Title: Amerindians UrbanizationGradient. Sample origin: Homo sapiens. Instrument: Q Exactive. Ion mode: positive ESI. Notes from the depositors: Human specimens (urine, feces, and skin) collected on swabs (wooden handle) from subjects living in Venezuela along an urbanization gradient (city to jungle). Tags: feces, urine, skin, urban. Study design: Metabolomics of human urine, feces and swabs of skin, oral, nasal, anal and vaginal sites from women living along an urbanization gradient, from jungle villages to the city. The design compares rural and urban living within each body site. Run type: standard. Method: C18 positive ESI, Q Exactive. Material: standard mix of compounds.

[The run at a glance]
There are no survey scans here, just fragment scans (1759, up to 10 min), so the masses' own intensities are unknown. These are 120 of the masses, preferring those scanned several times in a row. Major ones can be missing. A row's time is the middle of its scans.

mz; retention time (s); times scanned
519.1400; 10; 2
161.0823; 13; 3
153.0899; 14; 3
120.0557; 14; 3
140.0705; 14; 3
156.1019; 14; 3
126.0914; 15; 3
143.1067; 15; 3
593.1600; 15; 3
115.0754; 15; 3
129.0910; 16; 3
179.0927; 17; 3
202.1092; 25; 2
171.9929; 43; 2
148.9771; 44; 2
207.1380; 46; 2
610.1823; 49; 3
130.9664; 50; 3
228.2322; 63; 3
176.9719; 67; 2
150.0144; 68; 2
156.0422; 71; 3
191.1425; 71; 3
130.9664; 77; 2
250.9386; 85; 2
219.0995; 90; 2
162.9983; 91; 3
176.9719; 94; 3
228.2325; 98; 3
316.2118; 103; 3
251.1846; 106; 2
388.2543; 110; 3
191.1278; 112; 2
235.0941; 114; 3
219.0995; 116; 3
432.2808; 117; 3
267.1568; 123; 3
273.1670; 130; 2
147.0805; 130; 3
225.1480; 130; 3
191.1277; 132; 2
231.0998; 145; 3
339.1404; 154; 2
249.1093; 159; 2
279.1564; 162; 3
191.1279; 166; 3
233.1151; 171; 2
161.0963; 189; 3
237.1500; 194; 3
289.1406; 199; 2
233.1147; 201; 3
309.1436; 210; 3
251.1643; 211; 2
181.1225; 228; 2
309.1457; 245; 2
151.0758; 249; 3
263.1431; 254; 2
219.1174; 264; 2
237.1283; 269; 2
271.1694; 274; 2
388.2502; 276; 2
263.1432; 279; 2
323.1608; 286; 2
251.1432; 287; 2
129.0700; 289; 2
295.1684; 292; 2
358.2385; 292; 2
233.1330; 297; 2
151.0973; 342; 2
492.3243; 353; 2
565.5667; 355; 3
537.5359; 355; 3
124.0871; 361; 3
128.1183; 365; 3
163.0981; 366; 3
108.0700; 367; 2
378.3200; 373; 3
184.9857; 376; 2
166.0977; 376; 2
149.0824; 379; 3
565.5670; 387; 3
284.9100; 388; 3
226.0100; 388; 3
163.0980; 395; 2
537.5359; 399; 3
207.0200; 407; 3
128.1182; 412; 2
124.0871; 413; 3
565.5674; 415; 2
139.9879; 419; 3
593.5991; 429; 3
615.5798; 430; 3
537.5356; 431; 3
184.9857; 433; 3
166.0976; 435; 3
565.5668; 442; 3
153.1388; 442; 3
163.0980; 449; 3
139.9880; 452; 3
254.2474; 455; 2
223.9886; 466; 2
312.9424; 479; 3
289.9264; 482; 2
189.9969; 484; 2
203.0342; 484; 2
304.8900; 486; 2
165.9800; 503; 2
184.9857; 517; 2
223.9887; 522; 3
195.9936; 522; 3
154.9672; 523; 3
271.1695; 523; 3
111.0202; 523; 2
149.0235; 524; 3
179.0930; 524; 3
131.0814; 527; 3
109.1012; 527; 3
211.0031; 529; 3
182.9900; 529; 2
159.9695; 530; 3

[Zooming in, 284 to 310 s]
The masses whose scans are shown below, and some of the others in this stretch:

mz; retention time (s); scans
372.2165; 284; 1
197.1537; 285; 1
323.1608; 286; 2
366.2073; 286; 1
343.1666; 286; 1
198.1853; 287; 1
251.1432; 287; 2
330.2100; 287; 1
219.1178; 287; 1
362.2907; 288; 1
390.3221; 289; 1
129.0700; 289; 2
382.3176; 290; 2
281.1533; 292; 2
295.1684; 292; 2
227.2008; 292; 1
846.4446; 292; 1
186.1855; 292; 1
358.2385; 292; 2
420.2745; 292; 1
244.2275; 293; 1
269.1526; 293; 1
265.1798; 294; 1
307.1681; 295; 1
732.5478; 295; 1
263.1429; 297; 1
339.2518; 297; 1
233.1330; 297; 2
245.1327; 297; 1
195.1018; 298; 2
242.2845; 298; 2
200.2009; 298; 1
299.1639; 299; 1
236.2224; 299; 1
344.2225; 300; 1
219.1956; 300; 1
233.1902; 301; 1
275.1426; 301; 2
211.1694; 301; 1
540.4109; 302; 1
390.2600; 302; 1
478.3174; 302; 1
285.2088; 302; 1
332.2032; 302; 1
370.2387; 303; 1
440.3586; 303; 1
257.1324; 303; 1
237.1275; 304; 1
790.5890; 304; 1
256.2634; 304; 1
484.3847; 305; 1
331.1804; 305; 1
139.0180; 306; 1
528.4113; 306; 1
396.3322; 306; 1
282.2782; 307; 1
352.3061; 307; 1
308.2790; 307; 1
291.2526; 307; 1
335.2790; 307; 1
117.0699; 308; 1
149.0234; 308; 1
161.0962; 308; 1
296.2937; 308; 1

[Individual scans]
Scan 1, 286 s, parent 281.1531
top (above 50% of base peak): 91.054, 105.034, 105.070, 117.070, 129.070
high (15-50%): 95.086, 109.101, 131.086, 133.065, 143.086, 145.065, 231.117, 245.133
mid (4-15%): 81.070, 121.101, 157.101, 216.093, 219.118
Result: Ion C19H21O2+, likely [M+H]+ of C19H20O2; structure open. Confidence 0.79.
Fragment ions:
- 81.070 C6H9+
- 91.054 C7H7+ (C12H14O2 lost)
- 95.086 C7H11+ (C12H10O2 lost)
- 105.034 C7H5O+ (C12H16O lost)
- 105.070 C8H9+ (C11H12O2 lost)
- 109.101 C8H13+ (C11H8O2 lost)
- 117.070 C9H9+ (C10H12O2 lost)
- 121.101 C9H13+ (C10H8O2 lost)
- 129.070 C10H9+ (C9H12O2 lost)
- 131.086 C10H11+ (C9H10O2 lost)
- 133.065 C9H9O+ (C10H12O lost)
- 143.086 C11H11+ (C8H10O2 lost)
- 145.065 C10H9O+ (C9H12O lost)
- 157.101 C12H13+ (C7H8O2 lost)
- 216.093 C17H12+•
- 219.118 C17H15+ (C2H6O2 lost)
- 231.117 C18H15+
- 245.133 C19H17+ (2 H2O lost)

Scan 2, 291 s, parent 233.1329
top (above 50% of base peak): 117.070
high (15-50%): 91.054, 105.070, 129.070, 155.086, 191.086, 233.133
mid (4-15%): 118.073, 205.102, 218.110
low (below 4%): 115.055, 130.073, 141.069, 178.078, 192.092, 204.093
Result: The ion is C18H17+. Confidence 1.00.
Fragment ions:
- 91.054 C7H7+ (C11H10 lost)
- 105.070 C8H9+ (C10H8 lost)
- 117.070 C9H9+ (C9H8 lost)
- 129.070 C10H9+ (C8H8 lost)
- 155.086 C12H11+ (C6H6 lost)
- 191.086 C15H11+ (C3H6 lost)
- 205.102 C16H13+ (C2H4 lost)
- 233.133 precursor

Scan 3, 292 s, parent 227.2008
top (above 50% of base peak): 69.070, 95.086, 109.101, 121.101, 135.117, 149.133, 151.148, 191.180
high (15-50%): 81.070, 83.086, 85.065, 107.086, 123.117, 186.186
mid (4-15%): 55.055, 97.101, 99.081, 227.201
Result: The ion is C14H27O2+. Confidence 1.00.
Fragment ions:
- 55.055 C4H7+ (C10H20O2 lost)
- 69.070 C5H9+ (C9H18O2 lost)
- 81.070 C6H9+ (C8H18O2 lost)
- 83.086 C6H11+ (C8H16O2 lost)
- 85.065 C5H9O+ (C9H18O lost)
- 95.086 C7H11+ (C7H16O2 lost)
- 97.101 C7H13+ (C7H14O2 lost)
- 99.081 C6H11O+ (C8H16O lost)
- 107.086 C8H11+
- 109.101 C8H13+ (C6H14O2 lost)
- 121.101 C9H13+
- 123.117 C9H15+ (C5H12O2 lost)
- 149.133 C11H17+
- 151.148 C11H19+ (C3H8O2 lost)
- 191.180 C14H23+ (2 H2O lost)
- 227.201 precursor

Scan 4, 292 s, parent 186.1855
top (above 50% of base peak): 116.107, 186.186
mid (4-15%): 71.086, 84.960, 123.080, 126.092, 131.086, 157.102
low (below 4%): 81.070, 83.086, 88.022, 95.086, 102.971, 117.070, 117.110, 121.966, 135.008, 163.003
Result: Ion C11H24NO+, likely [M+H]+ of C11H23NO; structure open. Confidence 0.94.
Structure candidates for C11H23NO [M+H]+, most likely first:
- CCC(C)CNC(=O)C(C)C(C)C (in silico), p=12%
- N-[(2S)-2-methylbutyl]hexanamide, CCCCCC(=O)NCC(C)CC, p=8%
- 3-methyl-N-(2-methylbutyl)pentanamide, CCC(C)CNC(=O)CC(C)CC, p=8%
- N-pentylhexanamide, CCCCCNC(=O)CCCCC, p=7%
- none of these, p=65%
Fragment ions:
- 71.086 C5H11+ (C6H13NO lost)
- 116.107 C6H14NO+ (C5H10 lost)
- 186.186 precursor

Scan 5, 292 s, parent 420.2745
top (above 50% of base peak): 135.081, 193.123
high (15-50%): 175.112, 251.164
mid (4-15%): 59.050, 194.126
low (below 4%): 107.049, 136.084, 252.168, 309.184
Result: The ion is C24H38NO5+. Confidence 1.00. Likely class: Benzene and substituted derivatives.
Fragment ions:
- 59.050 C3H7O+
- 135.081 C9H11O+
- 175.112 C12H15O+
- 193.123 C12H17O2+
- 251.164 C15H23O3+ (C9H15NO2 lost)

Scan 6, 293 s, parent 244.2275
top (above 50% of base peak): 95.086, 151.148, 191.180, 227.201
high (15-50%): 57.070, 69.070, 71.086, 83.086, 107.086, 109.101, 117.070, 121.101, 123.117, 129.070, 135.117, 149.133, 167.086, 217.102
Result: The ion is C14H30NO2+. Confidence 1.00.
Fragment ions:
- 57.070 C4H9+ (C10H21NO2 lost)
- 69.070 C5H9+ (C9H21NO2 lost)
- 71.086 C5H11+ (C9H19NO2 lost)
- 83.086 C6H11+ (C8H19NO2 lost)
- 95.086 C7H11+
- 107.086 C8H11+
- 109.101 C8H13+
- 121.101 C9H13+
- 123.117 C9H15+
- 149.133 C11H17+
- 151.148 C11H19+
- 191.180 C14H23+ (2 H2O + NH3 lost)
- 227.201 C14H27O2+ (NH3 lost)

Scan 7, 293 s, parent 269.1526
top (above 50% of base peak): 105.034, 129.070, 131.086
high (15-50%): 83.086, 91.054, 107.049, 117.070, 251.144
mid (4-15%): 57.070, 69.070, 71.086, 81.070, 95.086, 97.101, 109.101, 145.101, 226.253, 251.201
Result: Ion formula probably C18H21O2+. Confidence 0.60.
Fragment ions:
- 57.070 C4H9+
- 69.070 C5H9+
- 71.086 C5H11+ (C13H10O2 lost)
- 81.070 C6H9+ (C12H12O2 lost)
- 83.086 C6H11+ (C12H10O2 lost)
- 91.054 C7H7+ (C11H14O2 lost)
- 95.086 C7H11+ (C11H10O2 lost)
- 97.101 C7H13+ (C11H8O2 lost)
- 105.034 C7H5O+ (C11H16O lost)
- 107.049 C7H7O+ (C11H14O lost)
- 109.101 C8H13+ (C10H8O2 lost)
- 117.070 C9H9+ (C9H12O2 lost)
- 129.070 C10H9+ (C8H12O2 lost)
- 131.086 C10H11+ (C8H10O2 lost)
- 145.101 C11H13+ (C7H8O2 lost)
- 251.144 C18H19O+ (H2O lost)

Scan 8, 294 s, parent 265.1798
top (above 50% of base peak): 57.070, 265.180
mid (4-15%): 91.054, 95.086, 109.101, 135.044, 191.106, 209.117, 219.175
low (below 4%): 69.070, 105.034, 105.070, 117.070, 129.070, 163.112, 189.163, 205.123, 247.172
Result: The ion is C16H25O3+. Confidence 1.00.
Fragment ions:
- 57.070 C4H9+
- 69.070 C5H9+ (C11H16O3 lost)
- 91.054 C7H7+ (C9H18O3 lost)
- 95.086 C7H11+ (C9H14O3 lost)
- 105.034 C7H5O+ (C9H20O2 lost)
- 105.070 C8H9+ (C8H16O3 lost)
- 109.101 C8H13+ (C8H12O3 lost)
- 129.070 C10H9+
- 135.044 C8H7O2+ (C8H18O lost)
- 163.112 C11H15O+ (C5H10O2 lost)
- 191.106 C12H15O2+ (C4H10O lost)
- 209.117 C12H17O3+ (C4H8 lost)
- 219.175 C15H23O+ (CH2O2 lost)
- 265.180 precursor

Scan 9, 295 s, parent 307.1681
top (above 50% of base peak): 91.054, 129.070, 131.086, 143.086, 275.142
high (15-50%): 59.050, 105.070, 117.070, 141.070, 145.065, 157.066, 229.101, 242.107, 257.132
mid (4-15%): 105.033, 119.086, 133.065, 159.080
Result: Ion C21H23O2+, likely [M+H]+ of C21H22O2; structure open. Confidence 0.72.
Fragment ions:
- 59.050 C3H7O+
- 91.054 C7H7+
- 105.033 C7H5O+
- 105.070 C8H9+
- 117.070 C9H9+ (C12H14O2 lost)
- 119.086 C9H11+ (C12H12O2 lost)
- 129.070 C10H9+ (C11H14O2 lost)
- 131.086 C10H11+ (C11H12O2 lost)
- 133.065 C9H9O+ (C12H14O lost)
- 141.070 C11H9+ (C10H14O2 lost)
- 143.086 C11H11+ (C10H12O2 lost)
- 145.065 C10H9O+ (C11H14O lost)
- 157.066 C11H9O+ (C10H14O lost)
- 159.080 C11H11O+ (C10H12O lost)
- 229.101 C18H13+
- 257.132 C20H17+
- 275.142 C20H19O+ (CH4O lost)

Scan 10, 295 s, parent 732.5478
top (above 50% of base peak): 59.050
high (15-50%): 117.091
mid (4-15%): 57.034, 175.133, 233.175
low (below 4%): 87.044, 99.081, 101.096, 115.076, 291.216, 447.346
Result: [M+NH4]+ of C36H74O13: PPG (12), CC(O)COC(C)COC(C)COC(C)COC(C)COC(C)COC(C)COC(C)COC(C)COC(C)COC(C)COC(C)CO. Confidence 0.95. Likely class: Organooxygen compounds.
Structure candidates for C36H74O13 [M+NH4]+, most likely first:
- PPG (12), CC(O)COC(C)COC(C)COC(C)COC(C)COC(C)COC(C)COC(C)COC(C)COC(C)COC(C)COC(C)CO, p=95%
- none of these, p=5%
Fragment ions:
- 57.034 C3H5O+
- 59.050 C3H7O+
- 117.091 C6H13O2+
- 175.133 C9H19O3+
- 233.175 C12H25O4+

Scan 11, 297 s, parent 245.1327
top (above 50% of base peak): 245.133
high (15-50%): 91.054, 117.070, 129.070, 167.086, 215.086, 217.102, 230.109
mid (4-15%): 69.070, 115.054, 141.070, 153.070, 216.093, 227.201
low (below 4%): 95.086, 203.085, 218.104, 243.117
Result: The ion is C19H17+. Confidence 1.00.
Fragment ions:
- 69.070 C5H9+ (C14H8 lost)
- 91.054 C7H7+ (C12H10 lost)
- 95.086 C7H11+ (C12H6 lost)
- 115.054 C9H7+ (C10H10 lost)
- 117.070 C9H9+ (C10H8 lost)
- 129.070 C10H9+ (C9H8 lost)
- 141.070 C11H9+ (C8H8 lost)
- 153.070 C12H9+ (C7H8 lost)
- 167.086 C13H11+ (C6H6 lost)
- 203.085 C16H11+ (C3H6 lost)
- 215.086 C17H11+ (C2H6 lost)
- 216.093 C17H12+•
- 217.102 C17H13+ (C2H4 lost)
- 230.109 C18H14+•
- 245.133 precursor

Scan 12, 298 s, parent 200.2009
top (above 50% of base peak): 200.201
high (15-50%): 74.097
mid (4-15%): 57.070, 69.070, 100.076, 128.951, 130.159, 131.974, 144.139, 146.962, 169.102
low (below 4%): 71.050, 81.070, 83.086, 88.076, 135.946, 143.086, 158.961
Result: Ion C12H26NO+, likely [M+H]+ of C12H25NO; structure open. Confidence 0.90.
Structure candidates for C12H25NO [M+H]+, most likely first:
- N,N-Dimethyldecanamide, CCCCCCCCCC(=O)N(C)C, p=7%
- Dodecanamide, CCCCCCCCCCCC(N)=O, p=4%
- none of these, p=89%
Fragment ions:
- 57.070 C4H9+ (C8H17NO lost)
- 69.070 C5H9+ (C7H17NO lost)
- 71.050 C4H7O+ (C8H19N lost)
- 74.097 C4H12N+ (C8H14O lost)
- 81.070 C6H9+
- 83.086 C6H11+ (C6H15NO lost)
- 88.076 C4H10NO+ (C8H16 lost)
- 100.076 C5H10NO+ (C7H16 lost)
- 130.159 C8H20N+ (C4H6O lost)
- 144.139 C8H18NO+ (C4H8 lost)
- 200.201 precursor

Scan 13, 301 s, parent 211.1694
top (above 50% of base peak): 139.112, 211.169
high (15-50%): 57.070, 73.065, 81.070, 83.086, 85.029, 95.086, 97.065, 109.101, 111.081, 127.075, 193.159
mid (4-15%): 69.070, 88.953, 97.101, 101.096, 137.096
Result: The ion is C13H23O2+. Confidence 1.00.
Fragment ions:
- 57.070 C4H9+ (C9H14O2 lost)
- 69.070 C5H9+ (C8H14O2 lost)
- 73.065 C4H9O+ (C9H14O lost)
- 81.070 C6H9+ (C7H14O2 lost)
- 83.086 C6H11+ (C7H12O2 lost)
- 85.029 C4H5O2+ (C9H18 lost)
- 95.086 C7H11+ (C6H12O2 lost)
- 97.065 C6H9O+ (C7H14O lost)
- 97.101 C7H13+ (C6H10O2 lost)
- 101.096 C6H13O+ (C7H10O lost)
- 109.101 C8H13+ (C5H10O2 lost)
- 111.081 C7H11O+ (C6H12O lost)
- 127.075 C7H11O2+ (C6H12 lost)
- 137.096 C9H13O+ (C4H10O lost)
- 139.112 C9H15O+ (C4H8O lost)
- 193.159 C13H21O+ (H2O lost)
- 211.169 precursor

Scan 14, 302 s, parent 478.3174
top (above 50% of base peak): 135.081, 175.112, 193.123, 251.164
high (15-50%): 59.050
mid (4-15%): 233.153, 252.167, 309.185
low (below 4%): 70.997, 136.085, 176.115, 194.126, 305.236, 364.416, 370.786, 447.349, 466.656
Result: Ion C27H44NO6+, likely [M+NH4]+ of C27H40O6; structure open. Confidence 0.99. Likely class: Benzene and substituted derivatives.
Fragment ions:
- 59.050 C3H7O+
- 135.081 C9H11O+
- 175.112 C12H15O+
- 193.123 C12H17O2+
- 233.153 C15H21O2+
- 251.164 C15H23O3+

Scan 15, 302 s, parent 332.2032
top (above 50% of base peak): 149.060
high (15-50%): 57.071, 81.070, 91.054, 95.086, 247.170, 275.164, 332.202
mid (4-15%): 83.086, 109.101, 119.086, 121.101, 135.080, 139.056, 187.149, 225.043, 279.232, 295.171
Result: Low-mass fragments fit 121.101 C9H13+, 119.086 C9H11+, 109.101 C8H13+, 95.086 C7H11+, 91.054 C7H7+, 83.086 C6H11+, 81.070 C6H9+, 57.071 C4H9+. Commonly read as 91.054 (benzyl or tropylium), though other structures fit. No confident formula. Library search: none.

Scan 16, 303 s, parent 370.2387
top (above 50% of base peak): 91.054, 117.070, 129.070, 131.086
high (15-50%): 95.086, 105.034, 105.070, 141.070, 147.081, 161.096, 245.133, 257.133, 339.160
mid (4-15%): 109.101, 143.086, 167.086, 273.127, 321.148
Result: The ion is C23H32NO3+. Confidence 0.93.
Fragment ions:
- 91.054 C7H7+
- 95.086 C7H11+
- 105.034 C7H5O+
- 105.070 C8H9+
- 109.101 C8H13+
- 117.070 C9H9+
- 129.070 C10H9+
- 131.086 C10H11+
- 141.070 C11H9+
- 143.086 C11H11+
- 147.081 C10H11O+
- 161.096 C11H13O+
- 167.086 C13H11+
- 257.133 C20H17+

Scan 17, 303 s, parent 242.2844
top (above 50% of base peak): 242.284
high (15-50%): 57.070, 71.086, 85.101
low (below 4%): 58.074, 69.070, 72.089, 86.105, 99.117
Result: The ion is C16H36N+. Confidence 1.00. Likely class: Organonitrogen compounds.
Fragment ions:
- 57.070 C4H9+ (C12H27N lost)
- 71.086 C5H11+ (C11H25N lost)
- 85.101 C6H13+ (C10H23N lost)
- 242.284 precursor

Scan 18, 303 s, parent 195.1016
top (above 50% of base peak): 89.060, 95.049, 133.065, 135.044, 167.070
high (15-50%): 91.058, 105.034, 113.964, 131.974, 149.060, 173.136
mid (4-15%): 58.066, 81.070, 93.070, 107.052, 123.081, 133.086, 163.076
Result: Ion C11H15O3+, likely [M+H]+ of C11H14O3; structure open. Confidence 0.84.
Structure candidates for C11H14O3 [M+H]+, most likely first:
- Deoxyarbutin, Oc1ccc(OC2CCCCO2)cc1, p=10%
- none of these, p=90%
Fragment ions:
- 81.070 C6H9+ (C5H6O3 lost)
- 93.070 C7H9+ (C4H6O3 lost)
- 95.049 C6H7O+ (C5H8O2 lost)
- 105.034 C7H5O+ (C4H10O2 lost)
- 123.081 C8H11O+ (C3H4O2 lost)
- 133.065 C9H9O+ (C2H6O2 lost)
- 135.044 C8H7O2+ (C3H8O lost)
- 149.060 C9H9O2+ (C2H6O lost)
- 163.076 C10H11O2+ (CH4O lost)
- 167.070 C9H11O3+ (C2H4 lost)

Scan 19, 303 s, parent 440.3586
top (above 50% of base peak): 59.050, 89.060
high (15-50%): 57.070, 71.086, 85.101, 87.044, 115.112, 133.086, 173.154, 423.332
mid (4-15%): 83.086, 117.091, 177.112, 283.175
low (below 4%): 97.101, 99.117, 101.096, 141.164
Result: Ion C22H50NO7+, likely [M+NH4]+ of C22H46O7; structure open. Confidence 0.99. Likely class: Organooxygen compounds.
Structure candidates for C22H46O7 [M+NH4]+, most likely first:
- CCCCCCCCCCOCCOCCOCCOCCOCCOCCO, p=44%
- CC(C)CCCCCCCOCCOCCOCCOCCOCCOCCO, p=7%
- none of these, p=49%
Fragment ions:
- 57.070 C4H9+
- 59.050 C3H7O+
- 71.086 C5H11+
- 83.086 C6H11+
- 85.101 C6H13+
- 87.044 C4H7O2+
- 89.060 C4H9O2+
- 115.112 C7H15O+
- 117.091 C6H13O2+
- 133.086 C6H13O3+
- 173.154 C10H21O2+
- 177.112 C8H17O4+
- 283.175 C12H27O7+ (C10H23N lost)
- 423.332 C22H47O7+ (NH3 lost)

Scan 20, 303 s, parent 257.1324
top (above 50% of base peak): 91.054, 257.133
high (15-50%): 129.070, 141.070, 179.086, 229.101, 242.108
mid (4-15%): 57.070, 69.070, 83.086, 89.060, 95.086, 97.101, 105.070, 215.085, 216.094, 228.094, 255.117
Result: The ion is C20H17+. Confidence 1.00.
Fragment ions:
- 57.070 C4H9+
- 69.070 C5H9+ (C15H8 lost)
- 91.054 C7H7+ (C13H10 lost)
- 105.070 C8H9+ (C12H8 lost)
- 129.070 C10H9+ (C10H8 lost)
- 141.070 C11H9+ (C9H8 lost)
- 179.086 C14H11+ (C6H6 lost)
- 215.085 C17H11+ (C3H6 lost)
- 216.094 C17H12+•
- 228.094 C18H12+•
- 229.101 C18H13+ (C2H4 lost)
- 242.108 C19H14+•
- 257.133 precursor

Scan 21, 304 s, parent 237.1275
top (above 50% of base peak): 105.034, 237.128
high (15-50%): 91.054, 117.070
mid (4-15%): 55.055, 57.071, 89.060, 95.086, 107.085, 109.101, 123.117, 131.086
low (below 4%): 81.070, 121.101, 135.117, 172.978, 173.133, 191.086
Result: The ion is C17H17O+. Confidence 1.00.
Fragment ions:
- 55.055 C4H7+ (C13H10O lost)
- 57.071 C4H9+ (C13H8O lost)
- 91.054 C7H7+ (C10H10O lost)
- 95.086 C7H11+ (C10H6O lost)
- 105.034 C7H5O+ (C10H12 lost)
- 107.085 C8H11+ (C9H6O lost)
- 117.070 C9H9+ (C8H8O lost)
- 131.086 C10H11+ (C7H6O lost)
- 237.128 precursor

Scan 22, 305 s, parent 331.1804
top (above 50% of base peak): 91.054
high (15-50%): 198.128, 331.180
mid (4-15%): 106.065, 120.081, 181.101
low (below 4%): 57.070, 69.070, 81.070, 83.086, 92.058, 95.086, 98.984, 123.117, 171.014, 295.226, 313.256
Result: Ion C22H23N2O+, likely [M+H]+ of C22H22N2O; structure open. Confidence 0.96.
Fragment ions:
- 91.054 C7H7+
- 106.065 C7H8N+
- 120.081 C8H10N+
- 181.101 C14H13+ (C8H10N2O lost)
- 198.128 C14H16N+ (C8H7NO lost)
- 331.180 precursor

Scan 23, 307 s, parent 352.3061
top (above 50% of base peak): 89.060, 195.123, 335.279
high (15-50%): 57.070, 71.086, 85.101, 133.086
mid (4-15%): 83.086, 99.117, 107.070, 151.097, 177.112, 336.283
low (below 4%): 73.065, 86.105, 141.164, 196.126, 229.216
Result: Ion C18H42NO5+, likely [M+NH4]+ of C18H38O5; structure open. Confidence 0.97. Likely class: Organooxygen compounds.
Structure candidates for C18H38O5 [M+NH4]+, most likely first:
- 2-[2-[2-(2-decoxyethoxy)ethoxy]ethoxy]ethanol, CCCCCCCCCCOCCOCCOCCOCCO, p=37%
- 2-[2-[2-[2-(8-methylnonoxy)ethoxy]ethoxy]ethoxy]ethanol, CC(C)CCCCCCCOCCOCCOCCOCCO, p=5%
- none of these, p=58%
Fragment ions:
- 57.070 C4H9+
- 71.086 C5H11+
- 83.086 C6H11+
- 85.101 C6H13+
- 99.117 C7H15+
- 107.070 C4H11O3+
- 151.097 C6H15O4+
- 195.123 C8H19O5+ (C10H23N lost)
- 335.279 C18H39O5+ (NH3 lost)

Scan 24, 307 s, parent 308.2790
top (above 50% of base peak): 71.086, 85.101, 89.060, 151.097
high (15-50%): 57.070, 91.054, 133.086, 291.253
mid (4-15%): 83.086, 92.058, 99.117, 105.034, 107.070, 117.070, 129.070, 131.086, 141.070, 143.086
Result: Ion C16H38NO4+, likely [M+NH4]+ of C16H34O4; structure open. Confidence 0.94. Likely class: Organooxygen compounds.
Structure candidates for C16H34O4 [M+NH4]+, most likely first:
- 2-[2-(2-decoxyethoxy)ethoxy]ethanol, CCCCCCCCCCOCCOCCOCCO, p=49%
- 2-[2-[2-(8-methylnonoxy)ethoxy]ethoxy]ethanol, CC(C)CCCCCCCOCCOCCOCCO, p=14%
- 2-[2-[2-(3-methylnonoxy)ethoxy]ethoxy]ethanol, CCCCCCC(C)CCOCCOCCOCCO, p=6%
- 2-[2-[2-(7-methylnonoxy)ethoxy]ethoxy]ethanol, CCC(C)CCCCCCOCCOCCOCCO, p=4%
- none of these, p=27%
Fragment ions:
- 57.070 C4H9+
- 71.086 C5H11+
- 83.086 C6H11+
- 85.101 C6H13+
- 91.054 C7H7+
- 99.117 C7H15+
- 107.070 C4H11O3+
- 151.097 C6H15O4+ (C10H23N lost)
- 291.253 C16H35O4+ (NH3 lost)

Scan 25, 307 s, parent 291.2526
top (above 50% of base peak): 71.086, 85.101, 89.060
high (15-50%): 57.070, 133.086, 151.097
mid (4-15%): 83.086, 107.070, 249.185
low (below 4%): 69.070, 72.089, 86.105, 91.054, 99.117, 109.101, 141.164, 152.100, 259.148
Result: Elutes with scan 24, and together they fit one molecule, C16H34O4, as [M+NH4]+ there and [M+H]+ here. Tentatively 2-[2-(2-decoxyethoxy)ethoxy]ethanol, CCCCCCCCCCOCCOCCOCCO or a related isomer (C16H34O4, [M+H]+). Confidence 0.54. Likely class: Organooxygen compounds.
Fragment ions:
- 57.070 C4H9+
- 71.086 C5H11+
- 83.086 C6H11+
- 85.101 C6H13+
- 107.070 C4H11O3+ (C12H24O lost)
- 151.097 C6H15O4+ (C10H20 lost)

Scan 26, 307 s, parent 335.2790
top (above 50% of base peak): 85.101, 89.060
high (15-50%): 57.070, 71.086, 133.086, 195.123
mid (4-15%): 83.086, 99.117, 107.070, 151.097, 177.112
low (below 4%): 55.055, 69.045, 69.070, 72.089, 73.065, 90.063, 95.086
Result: Comes out with scan 23, and together they fit one molecule, C18H38O5, as [M+NH4]+ there and [M+H]+ here. Tentatively 2-[2-[2-(2-decoxyethoxy)ethoxy]ethoxy]ethanol, CCCCCCCCCCOCCOCCOCCOCCO or a related isomer (C18H38O5, [M+H]+). Confidence 0.69. Likely class: Organooxygen compounds.
Fragment ions:
- 57.070 C4H9+
- 71.086 C5H11+
- 83.086 C6H11+
- 85.101 C6H13+
- 99.117 C7H15+
- 107.070 C4H11O3+
- 151.097 C6H15O4+ (C12H24O lost)
- 195.123 C8H19O5+ (C10H20 lost)

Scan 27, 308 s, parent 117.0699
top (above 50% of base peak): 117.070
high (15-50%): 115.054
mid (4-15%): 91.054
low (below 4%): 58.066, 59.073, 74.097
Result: The ion is C9H9+.

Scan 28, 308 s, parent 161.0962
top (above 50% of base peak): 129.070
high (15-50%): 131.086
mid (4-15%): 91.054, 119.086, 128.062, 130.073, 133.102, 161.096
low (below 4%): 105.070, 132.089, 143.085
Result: The ion is C11H13O+. Possibly formed in the source. Confidence 0.97.
Fragment ions:
- 91.054 C7H7+ (C4H6O lost)
- 119.086 C9H11+ (C2H2O lost)
- 129.070 C10H9+ (CH4O lost)
- 131.086 C10H11+ (CH2O lost)
- 133.102 C10H13+ (CO lost)
- 161.096 precursor

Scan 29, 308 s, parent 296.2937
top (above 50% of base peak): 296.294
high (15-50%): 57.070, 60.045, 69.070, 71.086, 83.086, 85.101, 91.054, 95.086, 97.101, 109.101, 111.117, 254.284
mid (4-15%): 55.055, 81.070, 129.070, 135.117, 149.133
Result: The ion is C19H38NO+. Confidence 0.98.
Fragment ions:
- 55.055 C4H7+
- 57.070 C4H9+
- 60.045 C2H6NO+
- 69.070 C5H9+
- 71.086 C5H11+
- 81.070 C6H9+
- 83.086 C6H11+
- 85.101 C6H13+
- 91.054 C7H7+
- 95.086 C7H11+
- 97.101 C7H13+ (C12H25NO lost)
- 109.101 C8H13+ (C11H25NO lost)
- 111.117 C8H15+ (C11H23NO lost)
- 135.117 C10H15+
- 149.133 C11H17+
- 254.284 C17H36N+ (C2H2O lost)
- 296.294 precursor

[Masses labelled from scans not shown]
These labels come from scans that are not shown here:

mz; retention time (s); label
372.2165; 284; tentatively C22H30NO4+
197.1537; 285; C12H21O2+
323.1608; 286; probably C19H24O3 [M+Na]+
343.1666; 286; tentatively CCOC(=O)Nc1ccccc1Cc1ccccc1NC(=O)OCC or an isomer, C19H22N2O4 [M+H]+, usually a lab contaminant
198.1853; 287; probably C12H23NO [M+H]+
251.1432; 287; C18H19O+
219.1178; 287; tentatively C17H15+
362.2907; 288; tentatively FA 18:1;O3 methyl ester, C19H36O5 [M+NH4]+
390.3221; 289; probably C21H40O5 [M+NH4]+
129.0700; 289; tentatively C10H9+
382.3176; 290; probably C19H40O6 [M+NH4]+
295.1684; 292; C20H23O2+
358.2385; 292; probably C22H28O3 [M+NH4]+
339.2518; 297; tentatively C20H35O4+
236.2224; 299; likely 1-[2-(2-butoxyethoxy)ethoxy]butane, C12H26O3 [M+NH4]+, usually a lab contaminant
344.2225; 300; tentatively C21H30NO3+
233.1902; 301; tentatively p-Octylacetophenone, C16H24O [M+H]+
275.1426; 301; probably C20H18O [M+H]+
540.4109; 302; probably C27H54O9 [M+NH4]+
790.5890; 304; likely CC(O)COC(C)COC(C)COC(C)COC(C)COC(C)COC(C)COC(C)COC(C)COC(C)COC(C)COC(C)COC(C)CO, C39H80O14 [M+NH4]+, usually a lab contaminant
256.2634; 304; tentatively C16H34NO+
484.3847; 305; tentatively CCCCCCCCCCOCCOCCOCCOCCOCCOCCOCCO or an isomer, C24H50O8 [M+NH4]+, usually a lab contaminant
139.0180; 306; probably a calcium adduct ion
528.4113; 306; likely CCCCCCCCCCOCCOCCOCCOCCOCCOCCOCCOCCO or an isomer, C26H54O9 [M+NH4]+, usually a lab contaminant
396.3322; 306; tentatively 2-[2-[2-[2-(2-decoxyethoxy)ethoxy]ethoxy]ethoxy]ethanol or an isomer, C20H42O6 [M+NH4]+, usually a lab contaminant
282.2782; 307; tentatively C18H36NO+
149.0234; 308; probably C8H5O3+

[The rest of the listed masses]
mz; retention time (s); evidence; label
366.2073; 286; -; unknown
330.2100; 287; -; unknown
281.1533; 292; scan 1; probably C19H20O2 [M+H]+
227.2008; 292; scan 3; C14H27O2+
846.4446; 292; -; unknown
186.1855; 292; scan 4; probably C11H23NO [M+H]+
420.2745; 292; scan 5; C24H38NO5+
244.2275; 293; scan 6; C14H30NO2+
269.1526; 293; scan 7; tentatively C18H21O2+
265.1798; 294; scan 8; C16H25O3+
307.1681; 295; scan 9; probably C21H22O2 [M+H]+
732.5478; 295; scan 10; PPG (12), C36H74O13 [M+NH4]+, usually a lab contaminant
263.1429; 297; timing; probably [M+H-H2O]+ of the molecule that gives 281.1533 (C19H20O2)
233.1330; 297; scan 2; C18H17+
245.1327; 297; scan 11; C19H17+
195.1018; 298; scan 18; probably C11H14O3 [M+H]+
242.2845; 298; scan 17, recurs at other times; C16H36N+ (perhaps background, or a peak's tail)
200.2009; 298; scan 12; probably C12H25NO [M+H]+
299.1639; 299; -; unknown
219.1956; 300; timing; probably [M+H]+ of the molecule that gives 236.2224 (likely 1-[2-(2-butoxyethoxy)ethoxy]butane), usually a lab contaminant
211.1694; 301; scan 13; C13H23O2+
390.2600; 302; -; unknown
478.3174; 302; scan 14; probably C27H40O6 [M+NH4]+
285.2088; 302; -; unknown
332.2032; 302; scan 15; unknown
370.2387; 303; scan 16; C23H32NO3+
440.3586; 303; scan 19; probably C22H46O7 [M+NH4]+, in a PEG-type series, so probably a contaminant
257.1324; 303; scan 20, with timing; probably [M+H-H2O]+ of the molecule that gives 275.1426 (C20H18O)
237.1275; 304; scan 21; C17H17O+
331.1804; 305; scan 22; probably C22H22N2O [M+H]+
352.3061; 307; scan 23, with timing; probably [M+NH4]+ of the molecule that gives 335.2790 (C18H38O5), usually a lab contaminant
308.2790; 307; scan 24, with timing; probably [M+NH4]+ of the molecule that gives 291.2526 (tentatively 2-[2-(2-decoxyethoxy)ethoxy]ethanol or an isomer), usually a lab contaminant
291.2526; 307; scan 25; tentatively 2-[2-(2-decoxyethoxy)ethoxy]ethanol or an isomer, C16H34O4 [M+H]+, usually a lab contaminant
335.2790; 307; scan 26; tentatively 2-[2-[2-(2-decoxyethoxy)ethoxy]ethoxy]ethanol or an isomer, C18H38O5 [M+H]+, usually a lab contaminant
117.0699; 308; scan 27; probably C9H9+
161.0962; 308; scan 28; C11H13O+
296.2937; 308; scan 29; C19H38NO+

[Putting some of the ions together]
- At 292 s, 2 masses probably come from one molecule, C19H20O2: 281.1533 [M+H]+ and 263.1429 [M+H-H2O]+.
- At 299 s, 2 masses probably come from one molecule, likely 1-[2-(2-butoxyethoxy)ethoxy]butane (C12H26O3), usually a lab contaminant: 236.2224 [M+NH4]+ and 219.1956 [M+H]+.
- At 301 s, 2 masses probably come from one molecule, C20H18O: 275.1426 [M+H]+ and 257.1324 [M+H-H2O]+.
- At 307 s, 2 masses probably come from one molecule, tentatively 2-[2-(2-decoxyethoxy)ethoxy]ethanol or an isomer (C16H34O4), usually a lab contaminant: 291.2526 [M+H]+ and 308.2790 [M+NH4]+.
- At 307 s, 2 masses probably come from one molecule, tentatively 2-[2-[2-(2-decoxyethoxy)ethoxy]ethoxy]ethanol or an isomer (C18H38O5), usually a lab contaminant: 335.2790 [M+H]+ and 352.3061 [M+NH4]+.